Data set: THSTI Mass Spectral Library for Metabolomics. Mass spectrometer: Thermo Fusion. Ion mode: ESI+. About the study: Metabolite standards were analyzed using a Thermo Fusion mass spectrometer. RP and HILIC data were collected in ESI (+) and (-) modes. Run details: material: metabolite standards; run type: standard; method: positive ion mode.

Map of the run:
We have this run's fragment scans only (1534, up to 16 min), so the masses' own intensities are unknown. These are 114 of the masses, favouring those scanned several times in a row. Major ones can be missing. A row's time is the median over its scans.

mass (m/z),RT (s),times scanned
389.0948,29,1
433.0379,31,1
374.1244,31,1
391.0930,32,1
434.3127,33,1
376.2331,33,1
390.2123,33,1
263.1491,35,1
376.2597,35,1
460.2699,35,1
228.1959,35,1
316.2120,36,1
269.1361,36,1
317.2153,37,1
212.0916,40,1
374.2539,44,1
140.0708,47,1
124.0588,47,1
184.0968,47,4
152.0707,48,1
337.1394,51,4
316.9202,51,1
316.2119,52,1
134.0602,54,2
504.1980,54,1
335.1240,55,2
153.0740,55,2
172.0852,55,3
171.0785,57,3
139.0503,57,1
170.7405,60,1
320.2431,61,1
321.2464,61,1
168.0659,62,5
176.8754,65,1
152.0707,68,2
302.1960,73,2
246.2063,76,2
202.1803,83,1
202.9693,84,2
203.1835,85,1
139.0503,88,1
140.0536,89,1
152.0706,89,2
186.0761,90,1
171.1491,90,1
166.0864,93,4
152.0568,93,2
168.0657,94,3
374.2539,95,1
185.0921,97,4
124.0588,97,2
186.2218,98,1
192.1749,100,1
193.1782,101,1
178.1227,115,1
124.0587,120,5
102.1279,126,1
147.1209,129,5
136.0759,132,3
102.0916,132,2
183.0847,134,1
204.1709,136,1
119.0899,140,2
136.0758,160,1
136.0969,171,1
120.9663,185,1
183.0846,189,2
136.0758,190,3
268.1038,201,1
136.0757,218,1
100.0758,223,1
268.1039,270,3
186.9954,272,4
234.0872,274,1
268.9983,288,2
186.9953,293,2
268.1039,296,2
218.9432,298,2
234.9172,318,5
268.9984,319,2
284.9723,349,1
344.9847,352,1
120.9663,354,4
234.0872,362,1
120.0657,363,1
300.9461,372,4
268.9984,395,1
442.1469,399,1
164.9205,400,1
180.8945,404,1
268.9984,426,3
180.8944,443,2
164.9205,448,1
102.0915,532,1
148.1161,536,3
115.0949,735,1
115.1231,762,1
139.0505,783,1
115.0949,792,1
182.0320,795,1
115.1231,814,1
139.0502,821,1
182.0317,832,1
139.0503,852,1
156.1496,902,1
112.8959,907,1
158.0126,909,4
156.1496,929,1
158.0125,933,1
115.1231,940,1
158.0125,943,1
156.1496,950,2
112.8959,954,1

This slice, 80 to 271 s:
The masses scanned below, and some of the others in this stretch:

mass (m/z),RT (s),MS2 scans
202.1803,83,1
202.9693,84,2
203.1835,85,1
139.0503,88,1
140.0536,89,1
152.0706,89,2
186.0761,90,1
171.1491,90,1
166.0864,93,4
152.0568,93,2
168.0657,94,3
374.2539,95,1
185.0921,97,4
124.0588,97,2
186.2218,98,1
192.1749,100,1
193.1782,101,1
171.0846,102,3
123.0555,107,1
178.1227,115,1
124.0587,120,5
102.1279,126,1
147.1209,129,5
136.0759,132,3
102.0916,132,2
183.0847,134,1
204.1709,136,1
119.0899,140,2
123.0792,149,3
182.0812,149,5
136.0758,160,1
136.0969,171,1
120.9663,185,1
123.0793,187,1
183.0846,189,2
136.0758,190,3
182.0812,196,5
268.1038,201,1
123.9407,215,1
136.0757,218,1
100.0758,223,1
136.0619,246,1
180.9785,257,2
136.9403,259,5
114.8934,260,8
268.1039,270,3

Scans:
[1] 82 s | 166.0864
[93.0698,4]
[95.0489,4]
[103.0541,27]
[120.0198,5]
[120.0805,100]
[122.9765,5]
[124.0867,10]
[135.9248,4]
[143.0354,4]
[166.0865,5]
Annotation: [M+H]+ of C9H11NO2; best candidate, uncertain: Phenylalanine, NC(Cc1ccccc1)C(=O)O. Estimated probability 0.57. Likely class: Carboxylic acids and derivatives.
Peak formulas, by exact mass: 103.0541 C8H7+ (CH5NO2 lost); 120.0805 C8H10N+ (CH2O2 lost); 166.0865 C9H12NO2+ precursor
Structure candidates for C9H11NO2 [M+H]+, most likely first: Phenylalanine, NC(Cc1ccccc1)C(=O)O, p=57%; not listed, p=43%

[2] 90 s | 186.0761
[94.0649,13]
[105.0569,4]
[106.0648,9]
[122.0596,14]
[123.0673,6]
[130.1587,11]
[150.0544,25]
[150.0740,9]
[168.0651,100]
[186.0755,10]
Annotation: C8H12NO4+; most likely C8H11NO4 as [M+H]+. No structure assigned. Estimated probability 0.93.
Peak formulas, by exact mass: 94.0649 C6H8N+ (C2H4O4 lost); 106.0648 C7H8N+ (CH4O4 lost); 122.0596 C7H8NO+ (CH2O2 + H2O lost); 150.0544 C8H8NO2+ (2 H2O lost); 168.0651 C8H10NO3+ (H2O lost); 186.0755 C8H12NO4+ precursor
Structure candidates for C8H11NO4 [M+H]+, most likely first: 4,5-bis(hydroxymethyl)-2-methyl-1-oxidopyridin-1-ium-3-ol, Cc1c(O)c(CO)c(CO)c[n+]1[O-], p=32%; 2,4,5-tris(hydroxymethyl)pyridin-3-ol, OCc1cnc(CO)c(O)c1CO, p=10%; Cc1ncc(CO)c(C(O)O)c1O (in silico), p=3%; not listed, p=55%

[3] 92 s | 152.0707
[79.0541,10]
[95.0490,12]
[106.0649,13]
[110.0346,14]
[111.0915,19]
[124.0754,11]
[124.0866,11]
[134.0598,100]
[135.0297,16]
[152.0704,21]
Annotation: Ion formula C8H10NO2+; adduct and structure open. Estimated probability 1.00.
Peak formulas, by exact mass: 79.0541 C6H7+ (C2H3NO2 lost); 95.0490 C6H7O+ (C2H3NO lost); 106.0649 C7H8N+ (CH2O2 lost); 124.0754 C7H10NO+ (CO lost); 134.0598 C8H8NO+ (H2O lost); 152.0704 C8H10NO2+ precursor

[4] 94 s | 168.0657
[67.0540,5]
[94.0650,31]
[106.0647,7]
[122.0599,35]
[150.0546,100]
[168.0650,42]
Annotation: Appears at about the same time as scan 2, and the two masses fit one molecule, C8H11NO4, as [M+H]+ there and [M+H-H2O]+ here. The ion is then C8H10NO3+.
Peak formulas, by exact mass: 67.0540 C5H7+; 94.0650 C6H8N+ (C2H2O3 lost); 106.0647 C7H8N+ (CH2O3 lost); 122.0599 C7H8NO+ (CH2O2 lost); 150.0546 C8H8NO2+ (H2O lost); 168.0650 C8H10NO3+ precursor

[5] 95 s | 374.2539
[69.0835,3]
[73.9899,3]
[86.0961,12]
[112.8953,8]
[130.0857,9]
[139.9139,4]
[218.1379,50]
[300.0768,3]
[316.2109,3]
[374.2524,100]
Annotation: Tentative formulas, best first: C19H36NO6+ 0.66. Assuming C19H36NO6+: peaks explained: 316.2109 C16H30NO5+, 218.1379 C10H20NO4+, 130.0857 C6H12NO2+, 86.0961 C5H12N+.

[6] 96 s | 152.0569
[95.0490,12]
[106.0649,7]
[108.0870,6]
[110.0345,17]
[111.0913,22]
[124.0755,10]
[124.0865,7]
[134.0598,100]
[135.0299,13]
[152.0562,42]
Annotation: Ion formula C5H6N5O+; adduct and structure open. Some main peaks are unassigned, so the spectrum may be mixed.

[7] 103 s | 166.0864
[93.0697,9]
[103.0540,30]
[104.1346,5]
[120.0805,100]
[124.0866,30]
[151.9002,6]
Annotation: [M+H]+ of C9H11NO2; best candidate, uncertain: Phenylalanine, NC(Cc1ccccc1)C(=O)O. Estimated probability 0.56.
Peak formulas, by exact mass: 93.0697 C7H9+ (C2H3NO2 lost); 103.0540 C8H7+ (CH5NO2 lost); 120.0805 C8H10N+ (CH2O2 lost)
Structure candidates for C9H11NO2 [M+H]+, most likely first: Phenylalanine, NC(Cc1ccccc1)C(=O)O, p=56%; not listed, p=44%

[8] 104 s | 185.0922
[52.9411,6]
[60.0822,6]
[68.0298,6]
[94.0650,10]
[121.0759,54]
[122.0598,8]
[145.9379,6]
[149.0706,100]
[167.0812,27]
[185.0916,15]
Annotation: C8H13N2O3+; most likely C8H12N2O3 as [M+H]+. No structure assigned. Estimated probability 0.97.
Peak formulas, by exact mass: 94.0650 C6H8N+ (C2H5NO3 lost); 121.0759 C7H9N2+ (CH2O2 + H2O lost); 122.0598 C7H8NO+ (CH5NO2 lost); 149.0706 C8H9N2O+ (2 H2O lost); 167.0812 C8H11N2O2+ (H2O lost); 185.0916 C8H13N2O3+ precursor

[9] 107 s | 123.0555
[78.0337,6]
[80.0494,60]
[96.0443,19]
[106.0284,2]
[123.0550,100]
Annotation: [M+H]+ of C6H6N2O: Nicotinamide, NC(=O)c1cccnc1. Estimated probability 0.90.
Peak formulas, by exact mass: 78.0337 C5H4N+ (CH3NO lost); 80.0494 C5H6N+ (HNCO lost); 96.0443 C5H6NO+ (HCN lost); 123.0550 C6H7N2O+ precursor
Structure candidates for C6H6N2O [M+H]+, most likely first: Nicotinamide, NC(=O)c1cccnc1, p=90%; not listed, p=10%

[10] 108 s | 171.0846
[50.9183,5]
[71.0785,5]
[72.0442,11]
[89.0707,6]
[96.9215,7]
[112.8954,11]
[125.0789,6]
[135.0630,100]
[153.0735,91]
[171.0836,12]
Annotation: Ion formula C8H12NO3+; adduct and structure open. What was isolated is the M+1 isotope of that ion.

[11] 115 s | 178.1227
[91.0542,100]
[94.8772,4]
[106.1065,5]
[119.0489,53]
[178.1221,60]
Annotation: Ion formula C11H16NO+; adduct and structure open. Estimated probability 1.00.
Peak formulas, by exact mass: 91.0542 C7H7+ (C4H9NO lost); 119.0489 C8H7O+ (C3H9N lost); 178.1221 C11H16NO+ precursor

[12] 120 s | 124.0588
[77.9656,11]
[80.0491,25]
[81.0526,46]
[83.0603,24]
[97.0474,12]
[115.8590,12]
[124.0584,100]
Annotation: Ion formula C6H7N2O+; adduct and structure open. What was isolated is the M+1 isotope of that ion.

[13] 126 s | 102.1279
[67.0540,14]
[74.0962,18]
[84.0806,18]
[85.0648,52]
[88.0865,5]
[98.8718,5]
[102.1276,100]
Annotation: Ion formula probably C6H16N+. A better scan would help confirm this.

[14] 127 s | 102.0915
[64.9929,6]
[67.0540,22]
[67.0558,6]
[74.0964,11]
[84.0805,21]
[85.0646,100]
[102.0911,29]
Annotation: Ion formula C5H12NO+; adduct and structure open. Estimated probability 1.00.
Peak formulas, by exact mass: 67.0540 C5H7+ (H2O + NH3 lost); 74.0964 C4H12N+ (CO lost); 84.0805 C5H10N+ (H2O lost); 85.0646 C5H9O+ (NH3 lost); 102.0911 C5H12NO+ precursor

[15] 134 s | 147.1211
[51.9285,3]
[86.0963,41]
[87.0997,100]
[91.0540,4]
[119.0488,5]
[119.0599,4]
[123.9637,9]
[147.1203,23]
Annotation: Ion formula C7H16NO2+; adduct and structure open. What was isolated is the M+1 isotope of that ion.

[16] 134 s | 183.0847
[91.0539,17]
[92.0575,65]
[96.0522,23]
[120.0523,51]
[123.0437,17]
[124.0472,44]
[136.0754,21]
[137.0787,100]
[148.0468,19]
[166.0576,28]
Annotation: Ion formula C9H12NO3+; adduct and structure open. What was isolated is the M+1 isotope of that ion.

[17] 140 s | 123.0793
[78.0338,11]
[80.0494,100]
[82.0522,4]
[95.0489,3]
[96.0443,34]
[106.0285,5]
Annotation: Small ions: 80.0494 C5H6N+, 78.0338 C5H4N+.

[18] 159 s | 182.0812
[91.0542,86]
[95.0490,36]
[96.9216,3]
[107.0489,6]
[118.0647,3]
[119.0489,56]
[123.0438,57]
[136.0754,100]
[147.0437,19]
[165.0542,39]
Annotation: Level 2: Tyrosine | C9H11NO3 | [M+H]+ | NC(Cc1ccc(O)cc1)C(=O)O.
Peak formulas, by exact mass: 91.0542 C7H7+ (C2H5NO3 lost); 95.0490 C6H7O+ (C3H5NO2 lost); 107.0489 C7H7O+ (C2H5NO2 lost); 118.0647 C8H8N+ (CH2O2 + H2O lost); 119.0489 C8H7O+ (CH5NO2 lost); 123.0438 C7H7O2+ (C2H5NO lost); 136.0754 C8H10NO+ (CH2O2 lost); 147.0437 C9H7O2+ (H2O + NH3 lost); 165.0542 C9H9O3+ (NH3 lost)

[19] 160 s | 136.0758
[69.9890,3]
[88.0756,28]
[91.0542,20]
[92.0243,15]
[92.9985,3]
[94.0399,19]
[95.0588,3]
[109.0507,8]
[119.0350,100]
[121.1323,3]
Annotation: Ion formula C8H10NO+; adduct and structure open. May be an in-source fragment.

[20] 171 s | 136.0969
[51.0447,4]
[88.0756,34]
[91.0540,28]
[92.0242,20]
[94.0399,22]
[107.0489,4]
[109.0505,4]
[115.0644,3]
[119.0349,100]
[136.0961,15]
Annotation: Ion formula probably C5H14NO3+. This ion alone may not settle the call.

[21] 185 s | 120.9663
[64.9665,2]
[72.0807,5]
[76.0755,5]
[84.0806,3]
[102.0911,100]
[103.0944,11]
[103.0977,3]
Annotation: No confident match or formula.

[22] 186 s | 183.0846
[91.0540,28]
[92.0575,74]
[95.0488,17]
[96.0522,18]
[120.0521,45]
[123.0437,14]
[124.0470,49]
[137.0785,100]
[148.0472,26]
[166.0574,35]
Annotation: Ion formula C9H12NO3+; adduct and structure open. What was isolated is the M+1 isotope of that ion.

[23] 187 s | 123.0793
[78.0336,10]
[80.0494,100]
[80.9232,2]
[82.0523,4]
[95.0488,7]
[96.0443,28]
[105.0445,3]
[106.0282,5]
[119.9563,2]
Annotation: Small ions: 95.0488 C6H7O+, 80.0494 C5H6N+, 78.0336 C5H4N+.

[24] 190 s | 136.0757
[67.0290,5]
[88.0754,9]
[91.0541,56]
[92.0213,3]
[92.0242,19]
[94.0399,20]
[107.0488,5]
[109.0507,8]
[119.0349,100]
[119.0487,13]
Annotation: Ion formula C8H10NO+; adduct and structure open. May be an in-source fragment.

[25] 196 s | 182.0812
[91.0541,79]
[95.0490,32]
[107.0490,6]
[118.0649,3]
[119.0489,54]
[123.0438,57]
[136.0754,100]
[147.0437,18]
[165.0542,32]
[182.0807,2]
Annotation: Neutral formula C9H11NO3 ([M+H]+); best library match Tyrosine, SMILES NC(Cc1ccc(O)cc1)C(=O)O.
Peak formulas, by exact mass: 91.0541 C7H7+ (C2H5NO3 lost); 95.0490 C6H7O+ (C3H5NO2 lost); 107.0490 C7H7O+ (C2H5NO2 lost); 118.0649 C8H8N+ (CH2O2 + H2O lost); 119.0489 C8H7O+ (CH5NO2 lost); 123.0438 C7H7O2+ (C2H5NO lost); 136.0754 C8H10NO+ (CH2O2 lost); 147.0437 C9H7O2+ (H2O + NH3 lost); 165.0542 C9H9O3+ (NH3 lost); 182.0807 C9H12NO3+ precursor

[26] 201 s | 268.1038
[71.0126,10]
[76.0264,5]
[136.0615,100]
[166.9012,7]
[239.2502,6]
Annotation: Tentatively Adenosine, Nc1ncnc2c1ncn2C1OC(CO)C(O)C1O or a related isomer (C10H13N5O4, [M+H]+). Estimated probability 0.52.
Peak formulas, by exact mass: 71.0126 C3H3O2+; 136.0615 C5H6N5+
Structure candidates for C10H13N5O4 [M+H]+, most likely first: Adenosine, Nc1ncnc2c1ncn2C1OC(CO)C(O)C1O, p=36%; not listed, p=64%

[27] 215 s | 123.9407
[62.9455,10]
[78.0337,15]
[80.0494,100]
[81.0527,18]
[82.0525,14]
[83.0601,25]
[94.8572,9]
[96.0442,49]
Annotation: Unknown.

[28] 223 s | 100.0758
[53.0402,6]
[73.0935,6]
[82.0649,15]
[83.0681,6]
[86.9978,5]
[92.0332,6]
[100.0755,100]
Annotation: Ion formula C5H10NO+; adduct and structure open.

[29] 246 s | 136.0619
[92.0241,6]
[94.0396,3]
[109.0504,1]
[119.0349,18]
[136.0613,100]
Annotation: Ion formula C5H6N5+; adduct and structure open. Estimated probability 1.00.
Peak formulas, by exact mass: 92.0241 C4H2N3+ (CH4N2 lost); 94.0396 C4H4N3+ (CH2N2 lost); 109.0504 C4H5N4+ (HCN lost); 119.0349 C5H3N4+ (NH3 lost); 136.0613 C5H6N5+ precursor

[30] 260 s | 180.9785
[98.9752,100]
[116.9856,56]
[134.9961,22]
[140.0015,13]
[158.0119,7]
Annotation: Reads as inorganic or metal-containing ion. Estimated probability 0.80.

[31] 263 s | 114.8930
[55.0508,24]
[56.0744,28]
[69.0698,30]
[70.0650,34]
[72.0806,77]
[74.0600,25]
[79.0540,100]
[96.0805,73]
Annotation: Unknown.

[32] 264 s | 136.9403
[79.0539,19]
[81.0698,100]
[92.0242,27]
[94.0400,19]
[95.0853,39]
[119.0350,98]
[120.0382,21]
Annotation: No annotation.

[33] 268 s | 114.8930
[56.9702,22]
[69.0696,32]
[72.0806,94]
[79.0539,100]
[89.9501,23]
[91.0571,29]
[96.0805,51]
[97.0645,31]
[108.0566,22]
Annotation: No confident match or formula.

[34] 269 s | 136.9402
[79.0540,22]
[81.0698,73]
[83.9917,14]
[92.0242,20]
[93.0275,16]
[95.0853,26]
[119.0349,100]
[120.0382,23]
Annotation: No confident match or formula.

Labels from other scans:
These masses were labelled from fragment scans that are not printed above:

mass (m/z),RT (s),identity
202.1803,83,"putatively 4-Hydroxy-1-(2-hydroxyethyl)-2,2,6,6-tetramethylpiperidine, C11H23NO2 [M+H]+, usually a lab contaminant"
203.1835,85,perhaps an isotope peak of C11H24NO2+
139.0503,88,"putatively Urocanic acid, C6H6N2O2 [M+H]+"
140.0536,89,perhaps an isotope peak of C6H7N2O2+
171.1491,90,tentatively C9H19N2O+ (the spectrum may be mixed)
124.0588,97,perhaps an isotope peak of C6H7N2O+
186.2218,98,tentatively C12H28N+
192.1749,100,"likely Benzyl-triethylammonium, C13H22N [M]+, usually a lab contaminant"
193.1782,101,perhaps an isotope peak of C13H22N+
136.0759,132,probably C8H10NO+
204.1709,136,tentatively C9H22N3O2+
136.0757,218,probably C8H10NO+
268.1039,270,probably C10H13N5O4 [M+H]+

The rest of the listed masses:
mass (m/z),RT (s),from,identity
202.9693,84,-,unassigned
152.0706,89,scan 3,C8H10NO2+
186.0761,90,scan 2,probably C8H11NO4 [M+H]+
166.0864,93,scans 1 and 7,"tentatively Phenylalanine, C9H11NO2 [M+H]+"
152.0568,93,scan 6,probably C5H6N5O+ (the spectrum may be mixed)
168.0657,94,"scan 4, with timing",probably [M+H-H2O]+ of the molecule that gives 186.0761 (C8H11NO4)
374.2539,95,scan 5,unassigned
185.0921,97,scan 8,probably C8H12N2O3 [M+H]+
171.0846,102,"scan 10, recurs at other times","perhaps an isotope peak of C8H12NO3+ (perhaps background, or a peak's tail)"
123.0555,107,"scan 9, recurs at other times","Nicotinamide, C6H6N2O [M+H]+ (perhaps background, or a peak's tail)"
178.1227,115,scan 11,C11H16NO+
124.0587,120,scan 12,perhaps an isotope peak of C6H7N2O+
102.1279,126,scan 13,tentatively C6H16N+
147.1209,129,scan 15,perhaps an isotope peak of C7H16NO2+
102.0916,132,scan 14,C5H12NO+
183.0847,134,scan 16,perhaps an isotope peak of C9H12NO3+
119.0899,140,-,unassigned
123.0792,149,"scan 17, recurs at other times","unassigned (perhaps background, or a peak's tail)"
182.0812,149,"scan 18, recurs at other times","putatively Tyrosine, C9H11NO3 [M+H]+ (perhaps background, or a peak's tail)"
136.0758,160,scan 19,probably C8H10NO+
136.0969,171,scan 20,tentatively C5H14NO3+
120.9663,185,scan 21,unassigned
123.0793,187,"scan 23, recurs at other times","unassigned (perhaps background, or a peak's tail)"
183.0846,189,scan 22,perhaps an isotope peak of C9H12NO3+
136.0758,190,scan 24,probably C8H10NO+
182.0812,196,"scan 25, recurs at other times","putatively Tyrosine, C9H11NO3 [M+H]+ (perhaps background, or a peak's tail)"
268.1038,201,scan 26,"tentatively Adenosine or an isomer, C10H13N5O4 [M+H]+"
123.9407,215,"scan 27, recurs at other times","unassigned (perhaps background, or a peak's tail)"
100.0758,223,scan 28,probably C5H10NO+
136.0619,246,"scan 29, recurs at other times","C5H6N5+ (perhaps background, or a peak's tail)"
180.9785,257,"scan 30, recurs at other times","probably an inorganic or metal-containing ion (perhaps background, or a peak's tail)"
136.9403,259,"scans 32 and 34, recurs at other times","unassigned (perhaps background, or a peak's tail)"
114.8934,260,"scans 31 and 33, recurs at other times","unassigned (perhaps background, or a peak's tail)"

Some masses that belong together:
- At 90 s, 2 masses probably come from one molecule, C8H11NO4: 186.0761 [M+H]+ and 168.0657 [M+H-H2O]+.